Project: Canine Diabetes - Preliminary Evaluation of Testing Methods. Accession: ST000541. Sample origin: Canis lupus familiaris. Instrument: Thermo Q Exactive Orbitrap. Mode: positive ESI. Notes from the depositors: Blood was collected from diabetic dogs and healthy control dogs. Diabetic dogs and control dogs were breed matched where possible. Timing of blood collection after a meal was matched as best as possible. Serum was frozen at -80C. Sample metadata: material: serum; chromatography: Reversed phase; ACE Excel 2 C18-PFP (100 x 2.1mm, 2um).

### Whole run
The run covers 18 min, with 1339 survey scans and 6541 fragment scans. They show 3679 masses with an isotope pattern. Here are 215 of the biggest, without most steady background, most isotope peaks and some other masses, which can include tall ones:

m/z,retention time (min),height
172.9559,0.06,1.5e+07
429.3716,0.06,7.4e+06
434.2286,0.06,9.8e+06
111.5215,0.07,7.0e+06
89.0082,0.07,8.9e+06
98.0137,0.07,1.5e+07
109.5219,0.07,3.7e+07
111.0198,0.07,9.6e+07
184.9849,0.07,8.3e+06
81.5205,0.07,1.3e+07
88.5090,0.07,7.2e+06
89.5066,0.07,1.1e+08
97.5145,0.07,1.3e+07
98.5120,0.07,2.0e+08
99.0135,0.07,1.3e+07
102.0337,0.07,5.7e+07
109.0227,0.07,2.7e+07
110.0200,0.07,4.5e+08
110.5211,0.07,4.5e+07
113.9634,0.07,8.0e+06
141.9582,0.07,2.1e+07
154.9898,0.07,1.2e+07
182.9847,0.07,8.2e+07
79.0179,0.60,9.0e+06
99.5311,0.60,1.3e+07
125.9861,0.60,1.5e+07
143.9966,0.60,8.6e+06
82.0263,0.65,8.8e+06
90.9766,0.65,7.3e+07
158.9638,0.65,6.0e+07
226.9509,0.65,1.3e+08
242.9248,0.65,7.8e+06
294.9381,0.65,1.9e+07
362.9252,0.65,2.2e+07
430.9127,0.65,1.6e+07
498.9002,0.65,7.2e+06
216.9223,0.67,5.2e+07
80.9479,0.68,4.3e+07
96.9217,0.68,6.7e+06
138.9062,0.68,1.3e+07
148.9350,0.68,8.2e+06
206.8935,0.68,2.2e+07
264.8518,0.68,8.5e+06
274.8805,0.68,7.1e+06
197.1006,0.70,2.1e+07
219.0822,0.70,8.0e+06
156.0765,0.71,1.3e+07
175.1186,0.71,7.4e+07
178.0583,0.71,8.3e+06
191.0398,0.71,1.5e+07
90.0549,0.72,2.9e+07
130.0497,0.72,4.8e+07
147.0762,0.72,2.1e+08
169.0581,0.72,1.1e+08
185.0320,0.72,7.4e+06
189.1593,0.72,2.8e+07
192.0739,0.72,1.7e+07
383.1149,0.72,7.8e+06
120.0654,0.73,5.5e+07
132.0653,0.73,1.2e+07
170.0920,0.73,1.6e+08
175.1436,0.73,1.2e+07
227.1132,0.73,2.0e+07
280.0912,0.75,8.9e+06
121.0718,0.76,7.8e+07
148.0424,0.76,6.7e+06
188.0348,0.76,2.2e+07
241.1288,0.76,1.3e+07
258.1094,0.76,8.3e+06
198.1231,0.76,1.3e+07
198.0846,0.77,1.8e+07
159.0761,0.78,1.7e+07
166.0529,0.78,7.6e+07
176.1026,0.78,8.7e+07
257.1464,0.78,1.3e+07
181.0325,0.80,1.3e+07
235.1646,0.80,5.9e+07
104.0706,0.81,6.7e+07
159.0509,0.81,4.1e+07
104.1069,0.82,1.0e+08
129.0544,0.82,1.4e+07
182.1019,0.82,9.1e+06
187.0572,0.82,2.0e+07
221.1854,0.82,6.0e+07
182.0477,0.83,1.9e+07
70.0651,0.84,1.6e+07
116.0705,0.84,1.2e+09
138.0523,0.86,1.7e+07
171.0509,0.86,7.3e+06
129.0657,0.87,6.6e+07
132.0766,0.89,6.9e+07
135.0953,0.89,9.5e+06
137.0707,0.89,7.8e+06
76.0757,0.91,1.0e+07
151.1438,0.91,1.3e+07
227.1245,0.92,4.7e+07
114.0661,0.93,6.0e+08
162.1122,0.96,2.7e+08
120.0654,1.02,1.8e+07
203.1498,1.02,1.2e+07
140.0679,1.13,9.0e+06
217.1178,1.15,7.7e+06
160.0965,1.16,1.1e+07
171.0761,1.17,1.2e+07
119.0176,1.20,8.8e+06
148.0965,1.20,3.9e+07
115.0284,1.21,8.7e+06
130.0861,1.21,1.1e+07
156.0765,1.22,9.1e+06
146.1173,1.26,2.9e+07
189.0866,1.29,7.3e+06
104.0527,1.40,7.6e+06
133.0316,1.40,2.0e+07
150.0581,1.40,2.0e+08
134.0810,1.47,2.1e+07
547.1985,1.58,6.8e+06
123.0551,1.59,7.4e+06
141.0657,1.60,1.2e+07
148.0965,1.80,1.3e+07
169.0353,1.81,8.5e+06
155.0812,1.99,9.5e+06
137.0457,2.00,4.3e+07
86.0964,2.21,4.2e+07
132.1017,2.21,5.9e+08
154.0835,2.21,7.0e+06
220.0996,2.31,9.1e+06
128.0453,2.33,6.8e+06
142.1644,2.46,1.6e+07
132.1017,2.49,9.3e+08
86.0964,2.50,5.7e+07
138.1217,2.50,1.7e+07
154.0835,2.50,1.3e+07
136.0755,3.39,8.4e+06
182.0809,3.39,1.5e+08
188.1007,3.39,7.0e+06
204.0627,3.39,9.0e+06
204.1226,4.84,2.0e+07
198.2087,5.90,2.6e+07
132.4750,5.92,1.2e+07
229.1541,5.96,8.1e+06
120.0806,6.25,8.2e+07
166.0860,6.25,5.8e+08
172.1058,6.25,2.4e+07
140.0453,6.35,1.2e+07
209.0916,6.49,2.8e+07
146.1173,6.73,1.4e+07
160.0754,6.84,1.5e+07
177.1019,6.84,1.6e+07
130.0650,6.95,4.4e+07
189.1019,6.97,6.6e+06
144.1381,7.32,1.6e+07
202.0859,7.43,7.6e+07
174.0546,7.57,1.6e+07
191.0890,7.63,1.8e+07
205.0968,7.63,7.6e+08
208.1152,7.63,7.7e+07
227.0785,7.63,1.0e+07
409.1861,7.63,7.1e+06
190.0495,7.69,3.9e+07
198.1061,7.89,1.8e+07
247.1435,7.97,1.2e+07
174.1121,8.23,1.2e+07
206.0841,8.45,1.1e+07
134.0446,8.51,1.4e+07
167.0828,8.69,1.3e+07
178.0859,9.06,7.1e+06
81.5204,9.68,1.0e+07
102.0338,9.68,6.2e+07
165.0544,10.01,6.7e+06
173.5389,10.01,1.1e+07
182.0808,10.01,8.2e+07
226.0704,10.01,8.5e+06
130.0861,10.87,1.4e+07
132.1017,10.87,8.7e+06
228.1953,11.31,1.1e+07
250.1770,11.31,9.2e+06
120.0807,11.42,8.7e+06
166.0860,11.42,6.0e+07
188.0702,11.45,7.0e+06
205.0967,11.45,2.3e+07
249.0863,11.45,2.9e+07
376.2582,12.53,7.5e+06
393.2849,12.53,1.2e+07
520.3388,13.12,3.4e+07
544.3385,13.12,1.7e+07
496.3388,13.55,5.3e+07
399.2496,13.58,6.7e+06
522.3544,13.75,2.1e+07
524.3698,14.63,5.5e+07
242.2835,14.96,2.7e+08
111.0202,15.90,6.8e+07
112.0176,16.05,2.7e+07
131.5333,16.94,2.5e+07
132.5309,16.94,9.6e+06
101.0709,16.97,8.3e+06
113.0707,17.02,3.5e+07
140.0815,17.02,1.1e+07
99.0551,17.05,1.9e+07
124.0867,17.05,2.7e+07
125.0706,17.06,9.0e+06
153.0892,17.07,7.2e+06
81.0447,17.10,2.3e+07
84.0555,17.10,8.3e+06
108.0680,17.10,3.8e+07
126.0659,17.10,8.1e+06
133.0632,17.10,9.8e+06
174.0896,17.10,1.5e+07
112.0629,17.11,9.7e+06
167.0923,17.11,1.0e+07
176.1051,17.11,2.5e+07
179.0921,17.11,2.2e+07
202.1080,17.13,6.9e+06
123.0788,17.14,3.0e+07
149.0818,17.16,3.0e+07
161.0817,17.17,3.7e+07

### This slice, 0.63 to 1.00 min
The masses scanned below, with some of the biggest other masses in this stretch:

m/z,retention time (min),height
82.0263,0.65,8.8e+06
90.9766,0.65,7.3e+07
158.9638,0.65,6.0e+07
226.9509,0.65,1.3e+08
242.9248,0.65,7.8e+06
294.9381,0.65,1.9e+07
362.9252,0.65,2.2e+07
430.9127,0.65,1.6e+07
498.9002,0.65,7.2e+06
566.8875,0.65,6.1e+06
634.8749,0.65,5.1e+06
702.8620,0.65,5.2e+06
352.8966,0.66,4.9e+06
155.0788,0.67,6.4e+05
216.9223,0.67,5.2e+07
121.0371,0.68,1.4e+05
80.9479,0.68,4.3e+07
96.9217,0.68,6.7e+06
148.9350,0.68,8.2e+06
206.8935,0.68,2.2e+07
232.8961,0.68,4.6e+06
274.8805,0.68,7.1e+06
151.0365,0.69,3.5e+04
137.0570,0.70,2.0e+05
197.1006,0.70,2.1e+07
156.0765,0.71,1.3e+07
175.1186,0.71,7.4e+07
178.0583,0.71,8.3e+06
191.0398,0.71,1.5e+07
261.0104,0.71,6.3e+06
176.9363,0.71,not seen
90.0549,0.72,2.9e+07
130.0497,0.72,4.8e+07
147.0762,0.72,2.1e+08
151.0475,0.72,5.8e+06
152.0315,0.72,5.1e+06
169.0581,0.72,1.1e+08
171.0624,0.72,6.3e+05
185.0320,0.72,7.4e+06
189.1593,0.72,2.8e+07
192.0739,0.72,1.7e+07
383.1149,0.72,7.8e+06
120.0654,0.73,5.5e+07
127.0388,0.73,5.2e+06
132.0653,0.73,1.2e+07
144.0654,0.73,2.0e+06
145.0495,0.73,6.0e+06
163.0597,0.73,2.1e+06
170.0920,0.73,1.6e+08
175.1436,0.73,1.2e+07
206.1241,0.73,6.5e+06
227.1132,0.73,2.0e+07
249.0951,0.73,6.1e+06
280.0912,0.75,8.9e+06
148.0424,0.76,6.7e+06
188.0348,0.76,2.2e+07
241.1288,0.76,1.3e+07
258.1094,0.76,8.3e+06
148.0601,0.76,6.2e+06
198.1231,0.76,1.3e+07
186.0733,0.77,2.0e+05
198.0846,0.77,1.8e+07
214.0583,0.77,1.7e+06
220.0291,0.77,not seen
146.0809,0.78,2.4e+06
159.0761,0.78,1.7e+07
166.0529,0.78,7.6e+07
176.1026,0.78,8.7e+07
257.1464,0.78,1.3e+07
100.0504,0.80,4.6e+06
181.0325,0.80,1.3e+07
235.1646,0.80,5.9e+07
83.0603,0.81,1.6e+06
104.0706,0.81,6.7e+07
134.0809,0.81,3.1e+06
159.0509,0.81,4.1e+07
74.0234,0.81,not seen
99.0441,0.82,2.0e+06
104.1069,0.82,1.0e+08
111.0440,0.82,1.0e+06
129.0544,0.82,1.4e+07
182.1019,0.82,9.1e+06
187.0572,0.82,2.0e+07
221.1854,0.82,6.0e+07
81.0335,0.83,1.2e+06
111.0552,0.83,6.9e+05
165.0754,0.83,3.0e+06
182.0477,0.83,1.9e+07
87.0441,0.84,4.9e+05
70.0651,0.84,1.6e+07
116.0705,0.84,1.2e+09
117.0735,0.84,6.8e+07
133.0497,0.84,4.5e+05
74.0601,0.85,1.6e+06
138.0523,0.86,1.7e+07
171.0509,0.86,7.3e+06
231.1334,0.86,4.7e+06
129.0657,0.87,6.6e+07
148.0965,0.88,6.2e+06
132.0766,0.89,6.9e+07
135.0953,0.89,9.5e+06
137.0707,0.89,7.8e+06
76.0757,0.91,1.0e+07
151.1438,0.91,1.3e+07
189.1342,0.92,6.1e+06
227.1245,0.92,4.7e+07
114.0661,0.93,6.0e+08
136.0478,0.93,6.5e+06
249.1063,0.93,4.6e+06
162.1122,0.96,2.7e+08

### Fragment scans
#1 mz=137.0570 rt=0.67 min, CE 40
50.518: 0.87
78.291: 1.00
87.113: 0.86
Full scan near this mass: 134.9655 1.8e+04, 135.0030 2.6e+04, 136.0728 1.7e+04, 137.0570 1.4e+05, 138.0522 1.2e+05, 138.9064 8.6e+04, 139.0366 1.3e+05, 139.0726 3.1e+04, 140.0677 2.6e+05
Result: Ion formula C6H10NaO2+; adduct and structure open. Another ion of the same compound would help confirm this. Much of the strong signal is not assigned to this ion.

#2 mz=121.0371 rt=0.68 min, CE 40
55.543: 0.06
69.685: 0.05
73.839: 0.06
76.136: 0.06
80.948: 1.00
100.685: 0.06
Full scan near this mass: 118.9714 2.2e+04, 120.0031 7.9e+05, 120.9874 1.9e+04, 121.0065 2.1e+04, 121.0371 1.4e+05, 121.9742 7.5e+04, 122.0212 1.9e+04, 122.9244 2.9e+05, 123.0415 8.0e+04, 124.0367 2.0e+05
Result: Ion formula C4H6N2NaO+; adduct and structure open. Another ion of the same compound would help confirm this. Much of the strong signal is not assigned to this ion.

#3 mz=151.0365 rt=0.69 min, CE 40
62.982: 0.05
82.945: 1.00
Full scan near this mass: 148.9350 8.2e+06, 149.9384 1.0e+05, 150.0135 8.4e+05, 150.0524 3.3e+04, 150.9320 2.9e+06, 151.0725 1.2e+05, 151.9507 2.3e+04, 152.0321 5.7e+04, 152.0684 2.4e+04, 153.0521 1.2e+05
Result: Ion formula probably C6H8NaO3+. Another ion of the same compound would help confirm this. Much of the strong signal is not assigned to this ion. The spectrum may be mixed.

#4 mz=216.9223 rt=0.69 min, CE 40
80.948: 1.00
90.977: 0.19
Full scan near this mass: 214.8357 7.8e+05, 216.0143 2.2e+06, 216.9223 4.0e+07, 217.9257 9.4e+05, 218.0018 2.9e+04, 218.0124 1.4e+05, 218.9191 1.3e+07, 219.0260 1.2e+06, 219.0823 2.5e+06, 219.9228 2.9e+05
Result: Reads as salt cluster ion (C2O2ClF3Na3+). (p = 0.97)

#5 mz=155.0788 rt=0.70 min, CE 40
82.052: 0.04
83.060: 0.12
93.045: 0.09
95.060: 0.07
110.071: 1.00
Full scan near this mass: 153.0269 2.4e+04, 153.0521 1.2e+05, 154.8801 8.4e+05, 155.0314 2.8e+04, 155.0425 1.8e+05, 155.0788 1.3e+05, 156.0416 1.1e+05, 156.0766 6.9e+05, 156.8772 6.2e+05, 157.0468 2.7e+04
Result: Ion formula C5H12N2NaO2+; adduct and structure open. Another ion of the same compound would help confirm this. The spectrum may be mixed.

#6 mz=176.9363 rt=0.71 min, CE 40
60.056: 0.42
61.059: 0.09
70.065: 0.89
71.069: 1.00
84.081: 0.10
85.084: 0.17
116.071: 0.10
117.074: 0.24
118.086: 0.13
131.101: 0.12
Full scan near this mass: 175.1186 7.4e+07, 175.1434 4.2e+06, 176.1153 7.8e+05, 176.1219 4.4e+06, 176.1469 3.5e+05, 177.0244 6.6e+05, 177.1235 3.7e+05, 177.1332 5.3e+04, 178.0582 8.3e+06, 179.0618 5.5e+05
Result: No confident match or formula.

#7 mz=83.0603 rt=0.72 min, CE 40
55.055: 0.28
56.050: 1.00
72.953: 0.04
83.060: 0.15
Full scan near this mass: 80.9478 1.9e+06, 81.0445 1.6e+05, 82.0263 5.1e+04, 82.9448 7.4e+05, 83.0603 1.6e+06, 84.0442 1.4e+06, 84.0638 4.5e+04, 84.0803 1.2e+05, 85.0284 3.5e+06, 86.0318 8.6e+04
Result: C4H7N2+; most likely C4H6N2 as [M+H]+. No structure assigned. (p = 0.91).
Chance of each structure for C4H6N2 [M+H]+: 0.17 Fomepizole, Cc1cn[nH]c1; 0.04 4-methylimidazole, Cc1cnc[nH]1; 0.79 none of these
Fragment ions: m/z 83.060 C4H7N2+ precursor; m/z 56.050 C3H6N+ loss of HCN

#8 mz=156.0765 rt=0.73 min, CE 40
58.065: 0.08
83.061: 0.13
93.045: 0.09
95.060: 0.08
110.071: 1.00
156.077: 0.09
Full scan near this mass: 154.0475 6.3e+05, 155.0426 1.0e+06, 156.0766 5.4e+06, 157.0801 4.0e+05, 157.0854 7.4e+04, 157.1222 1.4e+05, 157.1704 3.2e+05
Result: C6H9N3O2, seen as [M+H]+. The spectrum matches histidine, NC(Cc1cnc[nH]1)C(=O)O (MSI level 2). Compound class: Organic acids and derivatives / Carboxylic acids and derivatives.
Fragment ions: m/z 156.077 C6H10N3O2+ precursor; m/z 110.071 C5H8N3+ histidine immonium; m/z 95.060 C5H7N2+ loss of CH3NO2; m/z 93.045 C5H5N2+ loss of CH5NO2; m/z 83.061 C4H7N2+ loss of C2H3NO2

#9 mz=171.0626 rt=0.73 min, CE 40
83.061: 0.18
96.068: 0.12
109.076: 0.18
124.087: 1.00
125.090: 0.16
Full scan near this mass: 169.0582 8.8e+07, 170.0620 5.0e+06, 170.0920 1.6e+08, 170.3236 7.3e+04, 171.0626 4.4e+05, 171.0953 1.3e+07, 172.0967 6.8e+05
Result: Unknown. The spectrum may be mixed.

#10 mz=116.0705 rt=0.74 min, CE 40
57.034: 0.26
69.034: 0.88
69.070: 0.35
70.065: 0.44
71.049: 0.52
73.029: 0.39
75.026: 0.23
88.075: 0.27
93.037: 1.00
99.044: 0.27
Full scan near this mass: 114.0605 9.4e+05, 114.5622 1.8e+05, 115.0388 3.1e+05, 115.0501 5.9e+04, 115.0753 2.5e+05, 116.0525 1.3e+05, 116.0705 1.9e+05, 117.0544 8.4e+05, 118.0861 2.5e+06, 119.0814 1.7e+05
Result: Ion formula probably C5H10NO2+. (p = 0.86).
Fragment ions: m/z 99.044 C5H7O2+ loss of NH3; m/z 88.075 C4H10NO+ loss of CO; m/z 73.029 C3H5O2+ loss of C2H5N; m/z 71.049 C4H7O+ loss of CH3NO; m/z 70.065 C4H8N+ loss of CH2O2; m/z 69.034 C4H5O+ loss of CH5NO; m/z 57.034 C3H5O+ loss of C2H5NO

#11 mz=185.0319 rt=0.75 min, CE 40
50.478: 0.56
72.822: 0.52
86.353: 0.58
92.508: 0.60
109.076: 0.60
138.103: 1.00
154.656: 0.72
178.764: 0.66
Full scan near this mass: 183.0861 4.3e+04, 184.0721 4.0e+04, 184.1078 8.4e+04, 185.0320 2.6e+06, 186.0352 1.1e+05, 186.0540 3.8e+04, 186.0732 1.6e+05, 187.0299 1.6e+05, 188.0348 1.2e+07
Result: Ion formula C5H10KN2O3+; adduct and structure open. Another ion of the same compound would help confirm this. Much of the strong signal is not assigned to this ion.

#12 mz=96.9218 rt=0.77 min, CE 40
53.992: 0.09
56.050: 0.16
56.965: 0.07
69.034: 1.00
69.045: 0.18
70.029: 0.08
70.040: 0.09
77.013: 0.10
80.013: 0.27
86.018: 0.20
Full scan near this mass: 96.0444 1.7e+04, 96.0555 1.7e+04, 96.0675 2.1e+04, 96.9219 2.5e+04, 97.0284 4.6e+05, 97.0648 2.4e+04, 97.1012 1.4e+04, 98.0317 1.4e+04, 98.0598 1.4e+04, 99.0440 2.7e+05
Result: No annotation. The spectrum may be mixed.

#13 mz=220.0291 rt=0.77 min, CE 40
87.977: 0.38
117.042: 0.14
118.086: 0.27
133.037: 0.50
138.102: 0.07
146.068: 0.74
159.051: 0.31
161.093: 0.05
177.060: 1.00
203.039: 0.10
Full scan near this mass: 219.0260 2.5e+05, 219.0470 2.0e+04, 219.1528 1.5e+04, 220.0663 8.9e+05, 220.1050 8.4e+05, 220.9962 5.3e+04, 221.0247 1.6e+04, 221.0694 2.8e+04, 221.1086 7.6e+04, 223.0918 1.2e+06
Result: No annotation.

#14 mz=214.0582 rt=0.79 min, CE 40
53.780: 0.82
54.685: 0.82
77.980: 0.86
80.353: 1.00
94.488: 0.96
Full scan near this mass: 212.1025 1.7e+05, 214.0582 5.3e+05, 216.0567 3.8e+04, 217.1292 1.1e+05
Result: Ion formula C6H13KN3O3+; adduct and structure open. Another ion of the same compound would help confirm this. Much of the strong signal is not assigned to this ion.

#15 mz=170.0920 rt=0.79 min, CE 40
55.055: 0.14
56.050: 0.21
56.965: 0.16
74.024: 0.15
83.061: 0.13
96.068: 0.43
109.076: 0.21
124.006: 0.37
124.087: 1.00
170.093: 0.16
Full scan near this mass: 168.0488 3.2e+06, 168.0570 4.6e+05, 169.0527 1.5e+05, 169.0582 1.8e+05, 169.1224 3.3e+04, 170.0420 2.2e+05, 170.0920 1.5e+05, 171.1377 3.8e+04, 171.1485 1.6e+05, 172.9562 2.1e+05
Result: C7H12N3O2+; most likely C7H11N3O2 as [M+H]+. No structure assigned. (p = 0.93). Class: Carboxylic acids and derivatives.
Chance of each structure for C7H11N3O2 [M+H]+: 0.38 1-Methyl-L-histidine, Cn1cnc(CC(N)C(=O)O)c1; 0.29 3-methylhistidine, Cn1cncc1CC(N)C(=O)O; 0.33 none of these
Fragment ions: m/z 170.093 C7H12N3O2+ precursor; m/z 124.087 C6H10N3+ loss of CH2O2; m/z 109.076 C6H9N2+ loss of CH3NO2; m/z 83.061 C4H7N2+ loss of C3H5NO2; m/z 74.024 C2H4NO2+ loss of C5H8N2; m/z 56.050 C3H6N+; m/z 55.055 C4H7+

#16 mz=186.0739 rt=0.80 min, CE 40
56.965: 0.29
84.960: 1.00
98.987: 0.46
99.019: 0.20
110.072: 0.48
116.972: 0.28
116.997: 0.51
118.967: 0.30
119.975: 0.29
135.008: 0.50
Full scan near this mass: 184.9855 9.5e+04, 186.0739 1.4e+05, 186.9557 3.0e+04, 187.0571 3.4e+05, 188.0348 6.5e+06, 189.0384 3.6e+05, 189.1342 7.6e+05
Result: No confident match or formula.

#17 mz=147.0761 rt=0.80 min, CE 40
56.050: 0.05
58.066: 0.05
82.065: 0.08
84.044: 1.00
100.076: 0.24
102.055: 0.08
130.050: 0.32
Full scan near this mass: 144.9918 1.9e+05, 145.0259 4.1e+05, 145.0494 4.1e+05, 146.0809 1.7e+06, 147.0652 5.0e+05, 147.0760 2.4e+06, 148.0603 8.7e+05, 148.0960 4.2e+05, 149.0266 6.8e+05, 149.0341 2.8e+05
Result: Elutes with scan 11, and the two masses fit one molecule, C5H10N2O3, as [M+K]+ there and [M+H]+ here. [M+H]+ of Glutamine (C5H10N2O3); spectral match. N=C(O)CCC(N)C(=O)O. Class: Carboxylic acids and derivatives.
Fragment ions: m/z 130.050 C5H8NO3+ loss of NH3; m/z 102.055 C4H8NO2+ loss of CH3NO; m/z 84.044 C4H6NO+ loss of CH5NO2; m/z 56.050 C3H6N+ loss of C2H5NO3

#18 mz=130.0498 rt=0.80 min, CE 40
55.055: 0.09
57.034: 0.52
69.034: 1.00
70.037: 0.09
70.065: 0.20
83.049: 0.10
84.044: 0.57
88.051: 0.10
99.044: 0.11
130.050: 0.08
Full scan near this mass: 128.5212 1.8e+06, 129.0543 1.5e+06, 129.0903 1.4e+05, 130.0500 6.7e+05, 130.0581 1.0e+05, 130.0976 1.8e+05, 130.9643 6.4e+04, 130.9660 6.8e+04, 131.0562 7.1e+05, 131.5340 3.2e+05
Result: Comes out with scan 17, and the two masses fit one molecule, C5H10N2O3, as [M+H]+ there and [M+H-NH3]+ here. So this ion is probably C5H8NO3+.
Fragment ions: m/z 130.050 C5H8NO3+ precursor; m/z 84.044 C4H6NO+ loss of CH2O2; m/z 69.034 C4H5O+ loss of CH3NO2; m/z 57.034 C3H5O+ loss of C2H3NO2; m/z 55.055 C4H7+ loss of CHNO3

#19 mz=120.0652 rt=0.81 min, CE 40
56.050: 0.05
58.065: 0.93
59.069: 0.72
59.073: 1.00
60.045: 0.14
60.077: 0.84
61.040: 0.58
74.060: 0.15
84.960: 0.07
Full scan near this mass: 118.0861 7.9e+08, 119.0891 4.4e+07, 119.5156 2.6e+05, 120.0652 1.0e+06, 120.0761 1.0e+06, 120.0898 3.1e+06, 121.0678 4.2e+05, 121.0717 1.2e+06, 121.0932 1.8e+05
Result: Not annotated. The spectrum may be mixed.

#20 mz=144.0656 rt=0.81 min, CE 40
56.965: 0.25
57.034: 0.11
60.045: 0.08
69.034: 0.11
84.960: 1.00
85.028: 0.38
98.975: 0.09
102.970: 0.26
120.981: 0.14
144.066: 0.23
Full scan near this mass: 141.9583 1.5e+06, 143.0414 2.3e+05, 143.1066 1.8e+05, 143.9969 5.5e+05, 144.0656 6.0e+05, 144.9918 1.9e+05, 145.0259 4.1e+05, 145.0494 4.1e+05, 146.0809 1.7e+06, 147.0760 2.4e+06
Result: Ion formula C6H10NO3+; adduct and structure open. Another ion of the same compound would help confirm this. Much of the strong signal is not assigned to this ion.

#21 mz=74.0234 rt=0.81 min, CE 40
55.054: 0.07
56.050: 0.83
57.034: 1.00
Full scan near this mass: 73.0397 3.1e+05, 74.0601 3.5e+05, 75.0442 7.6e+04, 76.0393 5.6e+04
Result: Ion formula C2H4NO2+; adduct and structure open. Possibly formed in the source.

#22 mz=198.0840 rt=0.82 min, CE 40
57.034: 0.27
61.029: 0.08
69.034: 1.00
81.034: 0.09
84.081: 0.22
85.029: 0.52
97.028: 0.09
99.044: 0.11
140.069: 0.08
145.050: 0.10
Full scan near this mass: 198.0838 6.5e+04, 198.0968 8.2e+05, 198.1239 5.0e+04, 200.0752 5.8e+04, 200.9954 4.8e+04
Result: Elutes with scan 14, and together they fit one molecule, C6H13N3O3, as [M+K]+ there and [M+Na]+ here. Tentatively Citrulline, NC(=O)NCCCC(N)C(=O)O or a related isomer (C6H13N3O3, [M+Na]+). (p = 0.66) Class: Carboxylic acids and derivatives. Another ion of the same compound would help confirm this. The spectrum may be mixed.
Fragment ions: m/z 140.069 C5H11NNaO2+ loss of CH2N2O; m/z 99.044 C5H7O2+ loss of CH6N3NaO; m/z 97.028 C5H5O2+; m/z 85.029 C4H5O2+; m/z 84.081 C5H10N+; m/z 81.034 C5H5O+; m/z 69.034 C4H5O+; m/z 61.029 C2H5O2+; m/z 57.034 C3H5O+

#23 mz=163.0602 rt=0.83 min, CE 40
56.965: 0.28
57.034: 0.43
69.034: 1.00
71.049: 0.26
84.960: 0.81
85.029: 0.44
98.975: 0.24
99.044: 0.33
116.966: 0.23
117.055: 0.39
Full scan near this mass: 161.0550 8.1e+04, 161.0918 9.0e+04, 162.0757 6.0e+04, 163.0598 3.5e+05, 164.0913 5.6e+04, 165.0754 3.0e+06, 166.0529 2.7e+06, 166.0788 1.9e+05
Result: Ion formula C6H11O5+; adduct and structure open. (p = 1.00).
Fragment ions: m/z 117.055 C5H9O3+ loss of CH2O2; m/z 99.044 C5H7O2+ loss of CH2O2 + H2O; m/z 85.029 C4H5O2+ loss of C2H6O3; m/z 71.049 C4H7O+ loss of C2H4O4; m/z 69.034 C4H5O+ loss of C2H6O4; m/z 57.034 C3H5O+

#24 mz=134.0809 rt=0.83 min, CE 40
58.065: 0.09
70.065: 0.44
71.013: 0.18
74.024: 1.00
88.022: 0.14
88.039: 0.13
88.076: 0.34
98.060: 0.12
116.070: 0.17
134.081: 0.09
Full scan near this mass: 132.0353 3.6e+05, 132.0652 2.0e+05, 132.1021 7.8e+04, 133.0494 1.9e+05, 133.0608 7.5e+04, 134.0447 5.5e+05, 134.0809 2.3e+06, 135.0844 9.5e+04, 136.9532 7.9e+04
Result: C5H12NO3+; most likely C5H11NO3 as [M+H]+. No structure assigned. (p = 0.99). Class: Carboxylic acids and derivatives.
Chance of each structure for C5H11NO3 [M+H]+: 0.49 2-amino-4-hydroxypentanoic acid, CC(O)CC(N)C(=O)O; 0.05 CCC(O)C(N)C(=O)O; 0.46 none of these
Fragment ions: m/z 134.081 C5H12NO3+ precursor; m/z 116.070 C5H10NO2+ loss of H2O; m/z 98.060 C5H8NO+ loss of 2 H2O; m/z 88.076 C4H10NO+ loss of CH2O2; m/z 88.039 C3H6NO2+ loss of C2H6O; m/z 74.024 C2H4NO2+ loss of C3H8O; m/z 71.013 C3H3O2+; m/z 70.065 C4H8N+ loss of CH2O2 + H2O; m/z 58.065 C3H8N+ loss of C2H4O3

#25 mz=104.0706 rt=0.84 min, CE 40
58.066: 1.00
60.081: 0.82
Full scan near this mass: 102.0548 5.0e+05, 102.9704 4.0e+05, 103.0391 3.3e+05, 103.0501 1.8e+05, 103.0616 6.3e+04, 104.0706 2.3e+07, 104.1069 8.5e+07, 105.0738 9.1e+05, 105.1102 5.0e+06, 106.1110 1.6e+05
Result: C4H10NO2+; most likely C4H9NO2 as [M+H]+. No structure assigned. (p = 0.74) The spectrum may be mixed.
Fragment ions: m/z 60.081 C3H10N+ loss of CO2; m/z 58.066 C3H8N+ loss of CH2O2

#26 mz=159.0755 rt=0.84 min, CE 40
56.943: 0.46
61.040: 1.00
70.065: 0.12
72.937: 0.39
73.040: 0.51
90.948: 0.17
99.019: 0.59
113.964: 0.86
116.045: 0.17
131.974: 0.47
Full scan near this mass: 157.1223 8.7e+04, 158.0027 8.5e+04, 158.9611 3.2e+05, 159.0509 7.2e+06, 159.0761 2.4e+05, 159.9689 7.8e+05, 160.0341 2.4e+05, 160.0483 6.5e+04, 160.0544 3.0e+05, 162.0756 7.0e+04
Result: Ion formula probably C6H11N2O3+. Another ion of the same compound would help confirm this. Much of the strong signal is not assigned to this ion. The spectrum may be mixed.

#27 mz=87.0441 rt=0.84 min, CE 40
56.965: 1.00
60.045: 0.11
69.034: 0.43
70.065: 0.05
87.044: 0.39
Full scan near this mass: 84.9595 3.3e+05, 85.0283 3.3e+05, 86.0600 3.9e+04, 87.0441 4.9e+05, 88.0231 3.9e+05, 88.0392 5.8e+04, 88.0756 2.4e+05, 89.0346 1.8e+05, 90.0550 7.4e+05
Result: Ion formula probably C4H7O2+. Much of the strong signal is not assigned to this ion.

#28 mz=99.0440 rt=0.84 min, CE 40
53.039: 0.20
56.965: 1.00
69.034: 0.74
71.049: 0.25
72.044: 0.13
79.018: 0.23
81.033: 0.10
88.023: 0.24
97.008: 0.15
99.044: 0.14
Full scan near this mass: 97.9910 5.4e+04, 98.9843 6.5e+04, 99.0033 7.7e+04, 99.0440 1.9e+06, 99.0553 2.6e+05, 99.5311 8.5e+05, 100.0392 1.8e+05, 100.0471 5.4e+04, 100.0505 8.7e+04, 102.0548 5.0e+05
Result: Appears at about the same time as scan 10, and together they fit one molecule, C5H9NO2, as [M+H]+ there and [M+H-NH3]+ here. So this ion is probably C5H7O2+.

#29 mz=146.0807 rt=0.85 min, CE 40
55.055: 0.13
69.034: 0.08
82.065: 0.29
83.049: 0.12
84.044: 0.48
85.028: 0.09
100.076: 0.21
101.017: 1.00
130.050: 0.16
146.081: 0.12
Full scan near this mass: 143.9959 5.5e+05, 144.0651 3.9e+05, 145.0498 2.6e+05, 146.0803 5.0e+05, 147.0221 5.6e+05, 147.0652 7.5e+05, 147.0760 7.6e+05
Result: Ion formula C6H12NO3+; adduct and structure open. (p = 0.99).
Fragment ions: m/z 146.081 C6H12NO3+ precursor; m/z 130.050 C5H8NO3+ loss of CH4; m/z 100.076 C5H10NO+ loss of CH2O2; m/z 85.028 C4H5O2+ loss of C2H7NO; m/z 84.044 C4H6NO+ loss of C2H6O2; m/z 83.049 C5H7O+ loss of CH5NO2; m/z 82.065 C5H8N+ loss of CH2O2 + H2O; m/z 69.034 C4H5O+ loss of C2H7NO2; m/z 55.055 C4H7+ loss of C2H5NO3

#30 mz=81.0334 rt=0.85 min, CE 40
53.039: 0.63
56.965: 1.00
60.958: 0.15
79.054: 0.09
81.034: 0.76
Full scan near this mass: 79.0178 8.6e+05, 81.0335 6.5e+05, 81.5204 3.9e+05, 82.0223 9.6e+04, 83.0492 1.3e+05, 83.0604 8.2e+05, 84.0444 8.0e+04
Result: Neutral losses: CO to 53.039.

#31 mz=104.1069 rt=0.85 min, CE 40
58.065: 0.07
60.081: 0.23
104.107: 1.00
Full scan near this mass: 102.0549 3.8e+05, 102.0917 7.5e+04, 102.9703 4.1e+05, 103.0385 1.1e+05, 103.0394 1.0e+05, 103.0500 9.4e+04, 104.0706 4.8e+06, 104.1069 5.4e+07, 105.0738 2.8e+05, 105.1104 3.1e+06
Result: [M]+ of C5H14NO: Choline, C[N+](C)(C)CCO. (p = 0.93). Class: Organonitrogen compounds.
Chance of each structure for C5H14NO [M]+: 0.93 Choline, C[N+](C)(C)CCO; 0.07 none of these
Fragment ions: m/z 104.107 C5H14NO+ precursor; m/z 60.081 C3H10N+ protonated trimethylamine; m/z 58.065 C3H8N+ dimethyliminium

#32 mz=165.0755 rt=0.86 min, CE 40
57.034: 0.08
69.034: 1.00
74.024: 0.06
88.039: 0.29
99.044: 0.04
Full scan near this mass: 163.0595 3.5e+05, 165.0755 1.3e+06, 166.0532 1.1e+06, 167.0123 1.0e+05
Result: C6H13O5+; most likely C6H12O5 as [M+H]+. No structure assigned. (p = 0.90). Class: Organooxygen compounds.
Chance of each structure for C6H12O5 [M+H]+: 0.10 2-[(1R)-1,2-dihydroxyethyl]oxolane-3,4-diol, OCC(O)C1OCC(O)C1O; 0.10 Arabino-2-deoxyhexose, OCC1OC(O)CC(O)C1O; 0.04 2,4-bis(hydroxymethyl)-1,3-dioxan-5-ol, OCC1OCC(O)C(CO)O1; 0.76 none of these
Fragment ions: m/z 99.044 C5H7O2+; m/z 69.034 C4H5O+; m/z 57.034 C3H5O+

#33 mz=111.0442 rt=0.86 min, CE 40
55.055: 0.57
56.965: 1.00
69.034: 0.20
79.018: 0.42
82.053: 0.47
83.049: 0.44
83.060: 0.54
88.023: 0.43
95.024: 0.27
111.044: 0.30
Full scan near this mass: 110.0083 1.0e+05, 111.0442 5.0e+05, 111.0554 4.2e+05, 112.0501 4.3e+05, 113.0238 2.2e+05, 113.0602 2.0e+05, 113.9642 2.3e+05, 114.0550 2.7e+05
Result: Neutral losses: CO to 83.049, CH4O to 79.018, C2H2O to 69.034.

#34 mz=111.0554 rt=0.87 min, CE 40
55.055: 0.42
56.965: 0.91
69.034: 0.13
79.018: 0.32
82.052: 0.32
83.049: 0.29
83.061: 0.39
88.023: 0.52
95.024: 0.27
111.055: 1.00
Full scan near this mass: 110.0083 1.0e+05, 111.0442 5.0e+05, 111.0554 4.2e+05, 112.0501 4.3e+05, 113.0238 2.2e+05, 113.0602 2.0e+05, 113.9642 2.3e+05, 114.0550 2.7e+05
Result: Ion formula probably C5H7N2O+. Another ion of the same compound would help confirm this. The spectrum may be mixed.

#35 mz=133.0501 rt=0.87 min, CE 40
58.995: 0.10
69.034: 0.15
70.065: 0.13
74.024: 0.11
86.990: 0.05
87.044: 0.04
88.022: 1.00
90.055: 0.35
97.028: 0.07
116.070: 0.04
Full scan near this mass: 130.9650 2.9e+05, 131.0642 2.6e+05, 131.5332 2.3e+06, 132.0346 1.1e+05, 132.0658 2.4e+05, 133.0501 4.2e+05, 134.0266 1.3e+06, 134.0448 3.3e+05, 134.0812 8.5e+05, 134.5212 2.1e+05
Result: Neutral losses: CH2O2 + H2O to 69.034.

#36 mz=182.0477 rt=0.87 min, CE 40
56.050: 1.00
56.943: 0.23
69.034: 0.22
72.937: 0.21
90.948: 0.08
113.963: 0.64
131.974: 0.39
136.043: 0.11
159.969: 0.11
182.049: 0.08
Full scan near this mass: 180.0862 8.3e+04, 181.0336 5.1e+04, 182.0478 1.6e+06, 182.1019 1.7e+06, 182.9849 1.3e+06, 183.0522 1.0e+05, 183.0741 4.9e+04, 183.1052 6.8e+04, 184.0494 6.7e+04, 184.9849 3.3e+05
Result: Tentatively methionine sulfone, CS(=O)(=O)CCC(N)C(=O)O (C5H11NO4S, [M+H]+). Much of the strong signal is not assigned to this ion. The spectrum may be mixed.

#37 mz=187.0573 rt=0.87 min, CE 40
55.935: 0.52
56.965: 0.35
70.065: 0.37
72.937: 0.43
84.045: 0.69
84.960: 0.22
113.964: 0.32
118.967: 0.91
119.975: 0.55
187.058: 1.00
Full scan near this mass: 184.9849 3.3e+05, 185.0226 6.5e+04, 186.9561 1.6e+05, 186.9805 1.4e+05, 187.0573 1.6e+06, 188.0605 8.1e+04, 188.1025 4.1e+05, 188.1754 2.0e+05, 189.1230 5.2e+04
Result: Comes out with scan 32, and the two masses fit one molecule, C6H12O5, as [M+H]+ there and [M+Na]+ here. From this scan alone: Not annotated.

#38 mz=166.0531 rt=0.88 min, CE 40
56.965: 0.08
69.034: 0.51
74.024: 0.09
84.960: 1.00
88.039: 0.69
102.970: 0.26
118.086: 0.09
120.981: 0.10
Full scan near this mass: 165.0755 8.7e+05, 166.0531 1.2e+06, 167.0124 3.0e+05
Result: Ion formula C5H12NO3S+; adduct and structure open. Much of the strong signal is not assigned to this ion.

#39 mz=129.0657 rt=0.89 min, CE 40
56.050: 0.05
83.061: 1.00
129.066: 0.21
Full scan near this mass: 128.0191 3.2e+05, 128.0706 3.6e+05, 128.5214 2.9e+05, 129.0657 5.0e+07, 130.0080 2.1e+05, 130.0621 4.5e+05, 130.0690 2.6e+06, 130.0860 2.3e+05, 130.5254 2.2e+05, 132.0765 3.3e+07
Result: C5H9N2O2+; most likely C5H8N2O2 as [M+H]+. No structure assigned. (p = 0.80). Class: Carboxylic acids and derivatives.
Fragment ions: m/z 129.066 C5H9N2O2+ precursor; m/z 83.061 C4H7N2+ loss of CH2O2; m/z 56.050 C3H6N+ loss of C2H3NO2

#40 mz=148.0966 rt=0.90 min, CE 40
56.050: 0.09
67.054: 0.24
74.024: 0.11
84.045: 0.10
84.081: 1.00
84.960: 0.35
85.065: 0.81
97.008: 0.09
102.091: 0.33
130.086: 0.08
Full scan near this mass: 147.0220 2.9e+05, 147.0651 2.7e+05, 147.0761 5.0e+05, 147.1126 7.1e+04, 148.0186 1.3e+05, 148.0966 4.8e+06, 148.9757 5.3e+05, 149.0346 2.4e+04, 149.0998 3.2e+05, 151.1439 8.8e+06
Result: Ion formula C6H14NO3+; adduct and structure open. (p = 1.00). Class: Carboxylic acids and derivatives.
Fragment ions: m/z 130.086 C6H12NO2+ loss of H2O; m/z 102.091 C5H12NO+ loss of CH2O2; m/z 85.065 C5H9O+ loss of CH5NO2; m/z 84.081 C5H10N+ loss of CH2O2 + H2O; m/z 84.045 C4H6NO+; m/z 74.024 C2H4NO2+ loss of C4H10O; m/z 67.054 C5H7+; m/z 56.050 C3H6N+ loss of C3H8O3

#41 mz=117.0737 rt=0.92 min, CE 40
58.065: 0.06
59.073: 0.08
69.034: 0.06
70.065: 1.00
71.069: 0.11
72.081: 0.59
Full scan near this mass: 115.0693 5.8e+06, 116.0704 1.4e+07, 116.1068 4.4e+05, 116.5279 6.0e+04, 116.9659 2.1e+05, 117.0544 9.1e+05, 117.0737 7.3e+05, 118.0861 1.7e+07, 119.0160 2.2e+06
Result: Likely Proline, O=C(O)C1CCCN1 (C5H9NO2, [M+H]+). (p = 0.85) Class: Carboxylic acids and derivatives. The selected precursor is its M+1 isotope peak. The spectrum may be mixed.

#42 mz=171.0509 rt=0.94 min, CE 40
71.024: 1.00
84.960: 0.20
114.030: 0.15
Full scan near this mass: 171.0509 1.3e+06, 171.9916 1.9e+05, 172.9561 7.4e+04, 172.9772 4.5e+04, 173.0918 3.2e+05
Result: C5H7N4O3+; most likely C5H6N4O3 as [M+H]+. No structure assigned. (p = 0.86).
Fragment ions: m/z 114.030 C3H4N3O2+ loss of C2H3NO; m/z 71.024 C2H3N2O+

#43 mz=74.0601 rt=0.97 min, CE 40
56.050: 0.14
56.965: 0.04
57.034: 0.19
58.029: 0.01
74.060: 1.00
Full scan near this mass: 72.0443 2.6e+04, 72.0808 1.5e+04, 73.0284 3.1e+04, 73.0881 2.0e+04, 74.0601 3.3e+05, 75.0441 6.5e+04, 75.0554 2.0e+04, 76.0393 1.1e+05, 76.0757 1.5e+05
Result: C3H8NO+; most likely C3H7NO as [M+H]+. No structure assigned. (p = 0.97).
Chance of each structure for C3H7NO [M+H]+: 0.10 Propanamide, CCC(N)=O; 0.10 Aminoacetone, CC(=O)CN; 0.80 none of these
Fragment ions: m/z 74.060 C3H8NO+ precursor; m/z 58.029 C2H4NO+ loss of CH4; m/z 57.034 C3H5O+ loss of NH3; m/z 56.050 C3H6N+ loss of H2O

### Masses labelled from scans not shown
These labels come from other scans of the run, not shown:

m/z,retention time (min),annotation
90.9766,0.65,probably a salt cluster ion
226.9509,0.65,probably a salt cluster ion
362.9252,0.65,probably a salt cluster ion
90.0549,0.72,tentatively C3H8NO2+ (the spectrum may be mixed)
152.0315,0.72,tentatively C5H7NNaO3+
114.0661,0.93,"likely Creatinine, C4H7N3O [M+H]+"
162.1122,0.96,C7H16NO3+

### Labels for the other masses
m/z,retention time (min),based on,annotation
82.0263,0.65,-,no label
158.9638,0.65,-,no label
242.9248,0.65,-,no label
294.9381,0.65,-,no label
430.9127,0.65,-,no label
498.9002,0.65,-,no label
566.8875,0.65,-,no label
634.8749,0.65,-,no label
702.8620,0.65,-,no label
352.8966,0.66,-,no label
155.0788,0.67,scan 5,probably C5H12N2NaO2+ (the spectrum may be mixed)
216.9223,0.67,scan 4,probably a salt cluster ion
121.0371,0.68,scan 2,probably C4H6N2NaO+ (the spectrum may be mixed)
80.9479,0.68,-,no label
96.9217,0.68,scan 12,no label
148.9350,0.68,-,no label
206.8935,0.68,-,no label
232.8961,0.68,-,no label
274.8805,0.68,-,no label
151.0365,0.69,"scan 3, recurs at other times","tentatively C6H8NaO3+ (the spectrum may be mixed) (perhaps background, or a peak's tail)"
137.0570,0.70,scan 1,probably C6H10NaO2+ (the spectrum may be mixed)
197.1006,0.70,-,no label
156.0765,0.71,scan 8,"putatively histidine, C6H9N3O2 [M+H]+"
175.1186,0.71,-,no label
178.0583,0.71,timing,probably [M+Na]+ of the molecule that gives 156.0765 (putatively histidine)
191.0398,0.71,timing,probably [M+2Na-H]+ of the molecule that gives 147.0762 (putatively Glutamine)
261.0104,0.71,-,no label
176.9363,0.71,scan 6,no label
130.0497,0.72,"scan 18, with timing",probably [M+H-NH3]+ of the molecule that gives 147.0762 (putatively Glutamine)
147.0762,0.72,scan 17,"putatively Glutamine, C5H10N2O3 [M+H]+"
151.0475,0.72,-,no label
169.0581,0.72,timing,probably [M+Na]+ of the molecule that gives 147.0762 (putatively Glutamine)
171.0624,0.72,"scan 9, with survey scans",probably an isotope peak of 169.0581
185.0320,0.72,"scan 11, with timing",probably [M+K]+ of the molecule that gives 147.0762 (putatively Glutamine)
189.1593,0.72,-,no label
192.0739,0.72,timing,probably [M+Na]+ of the molecule that gives 170.0920 (C7H11N3O2)
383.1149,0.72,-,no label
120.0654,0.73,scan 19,no label
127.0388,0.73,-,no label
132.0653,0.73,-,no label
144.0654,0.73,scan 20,probably C6H10NO3+ (the spectrum may be mixed)
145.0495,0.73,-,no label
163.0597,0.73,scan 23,C6H11O5+
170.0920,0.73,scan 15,probably C7H11N3O2 [M+H]+
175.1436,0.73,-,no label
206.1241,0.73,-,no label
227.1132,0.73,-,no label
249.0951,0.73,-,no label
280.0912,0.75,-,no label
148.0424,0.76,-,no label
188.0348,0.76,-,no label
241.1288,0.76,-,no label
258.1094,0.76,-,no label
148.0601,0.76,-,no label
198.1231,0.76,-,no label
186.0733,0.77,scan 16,no label
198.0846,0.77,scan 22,"tentatively Citrulline or an isomer, C6H13N3O3 [M+Na]+ (the spectrum may be mixed)"
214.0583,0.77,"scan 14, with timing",probably [M+K]+ of the molecule that gives 198.0846 (tentatively Citrulline or an isomer)
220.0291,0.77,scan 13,no label
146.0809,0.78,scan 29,C6H12NO3+
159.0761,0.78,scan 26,tentatively C6H11N2O3+ (the spectrum may be mixed)
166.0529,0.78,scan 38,probably C5H12NO3S+ (the spectrum may be mixed)
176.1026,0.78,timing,probably [M+H]+ of the molecule that gives 198.0846 (tentatively Citrulline or an isomer)
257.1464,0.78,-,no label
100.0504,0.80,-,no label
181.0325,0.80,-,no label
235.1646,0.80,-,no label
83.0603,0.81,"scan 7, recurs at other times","probably C4H6N2 [M+H]+ (perhaps background, or a peak's tail)"
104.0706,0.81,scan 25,probably C4H9NO2 [M+H]+ (the spectrum may be mixed)
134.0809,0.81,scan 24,probably C5H11NO3 [M+H]+
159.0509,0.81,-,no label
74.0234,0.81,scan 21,"probably C2H4NO2+ (not in the survey scan, so doubtful)"
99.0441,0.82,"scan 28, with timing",probably [M+H-NH3]+ of the molecule that gives 116.0705 (tentatively C5H9NO2)
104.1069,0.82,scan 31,"Choline, C5H14NO [M]+"
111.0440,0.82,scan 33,no label
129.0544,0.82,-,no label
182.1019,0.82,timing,probably [M+NH4]+ of the molecule that gives 165.0754 (C6H12O5)
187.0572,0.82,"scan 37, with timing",probably [M+Na]+ of the molecule that gives 165.0754 (C6H12O5)
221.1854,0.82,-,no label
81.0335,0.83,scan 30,no label
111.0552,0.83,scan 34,tentatively C5H7N2O+ (the spectrum may be mixed)
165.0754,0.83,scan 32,probably C6H12O5 [M+H]+
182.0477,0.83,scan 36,"tentatively methionine sulfone, C5H11NO4S [M+H]+ (the spectrum may be mixed)"
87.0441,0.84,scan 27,tentatively C4H7O2+ (the spectrum may be mixed)
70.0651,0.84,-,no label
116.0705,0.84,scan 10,"tentatively C5H10NO2+, which with 138.0523, 231.1334 and 99.0441 fits [M+H]+ of C5H9NO2"
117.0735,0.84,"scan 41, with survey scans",probably an isotope peak of 116.0705
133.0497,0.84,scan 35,no label
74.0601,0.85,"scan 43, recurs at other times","probably C3H7NO [M+H]+ (perhaps background, or a peak's tail)"
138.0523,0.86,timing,probably [M+Na]+ of the molecule that gives 116.0705 (tentatively C5H9NO2)
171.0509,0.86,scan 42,probably C5H6N4O3 [M+H]+
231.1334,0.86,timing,probably [2M+H]+ of the molecule that gives 116.0705 (tentatively C5H9NO2)
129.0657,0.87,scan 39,probably C5H8N2O2 [M+H]+
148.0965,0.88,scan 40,C6H14NO3+
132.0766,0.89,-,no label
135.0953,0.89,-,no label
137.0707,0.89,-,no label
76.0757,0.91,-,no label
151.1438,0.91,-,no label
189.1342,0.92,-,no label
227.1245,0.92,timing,probably [2M+H]+ of the molecule that gives 114.0661 (likely Creatinine)
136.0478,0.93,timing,probably [M+Na]+ of the molecule that gives 114.0661 (likely Creatinine)
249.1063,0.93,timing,probably [2M+Na]+ of the molecule that gives 114.0661 (likely Creatinine)

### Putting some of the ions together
- At 0.71 min, 2 masses probably come from one molecule, putatively histidine (C6H9N3O2): 156.0765 [M+H]+ and 178.0583 [M+Na]+.
- At 0.72 min, 5 masses probably come from one molecule, putatively Glutamine (C5H10N2O3): 147.0762 [M+H]+, 169.0581 [M+Na]+, 185.0320 [M+K]+, 191.0398 [M+2Na-H]+ and 130.0497 [M+H-NH3]+.
- At 0.73 min, 2 masses probably come from one molecule, C7H11N3O2: 170.0920 [M+H]+ and 192.0739 [M+Na]+.
- At 0.77 min, 3 masses probably come from one molecule, tentatively Citrulline or an isomer (C6H13N3O3): 198.0846 [M+Na]+, 176.1026 [M+H]+ and 214.0583 [M+K]+.
- At 0.83 min, 3 masses probably come from one molecule, C6H12O5: 165.0754 [M+H]+, 187.0572 [M+Na]+ and 182.1019 [M+NH4]+.
- At 0.84 min, 4 masses probably come from one molecule, C5H9NO2: 116.0705 [M+H]+, 138.0523 [M+Na]+, 231.1334 [2M+H]+ and 99.0441 [M+H-NH3]+.
- At 0.93 min, 4 masses probably come from one molecule, likely Creatinine (C4H7N3O): 114.0661 [M+H]+, 136.0478 [M+Na]+, 227.1245 [2M+H]+ and 249.1063 [2M+Na]+.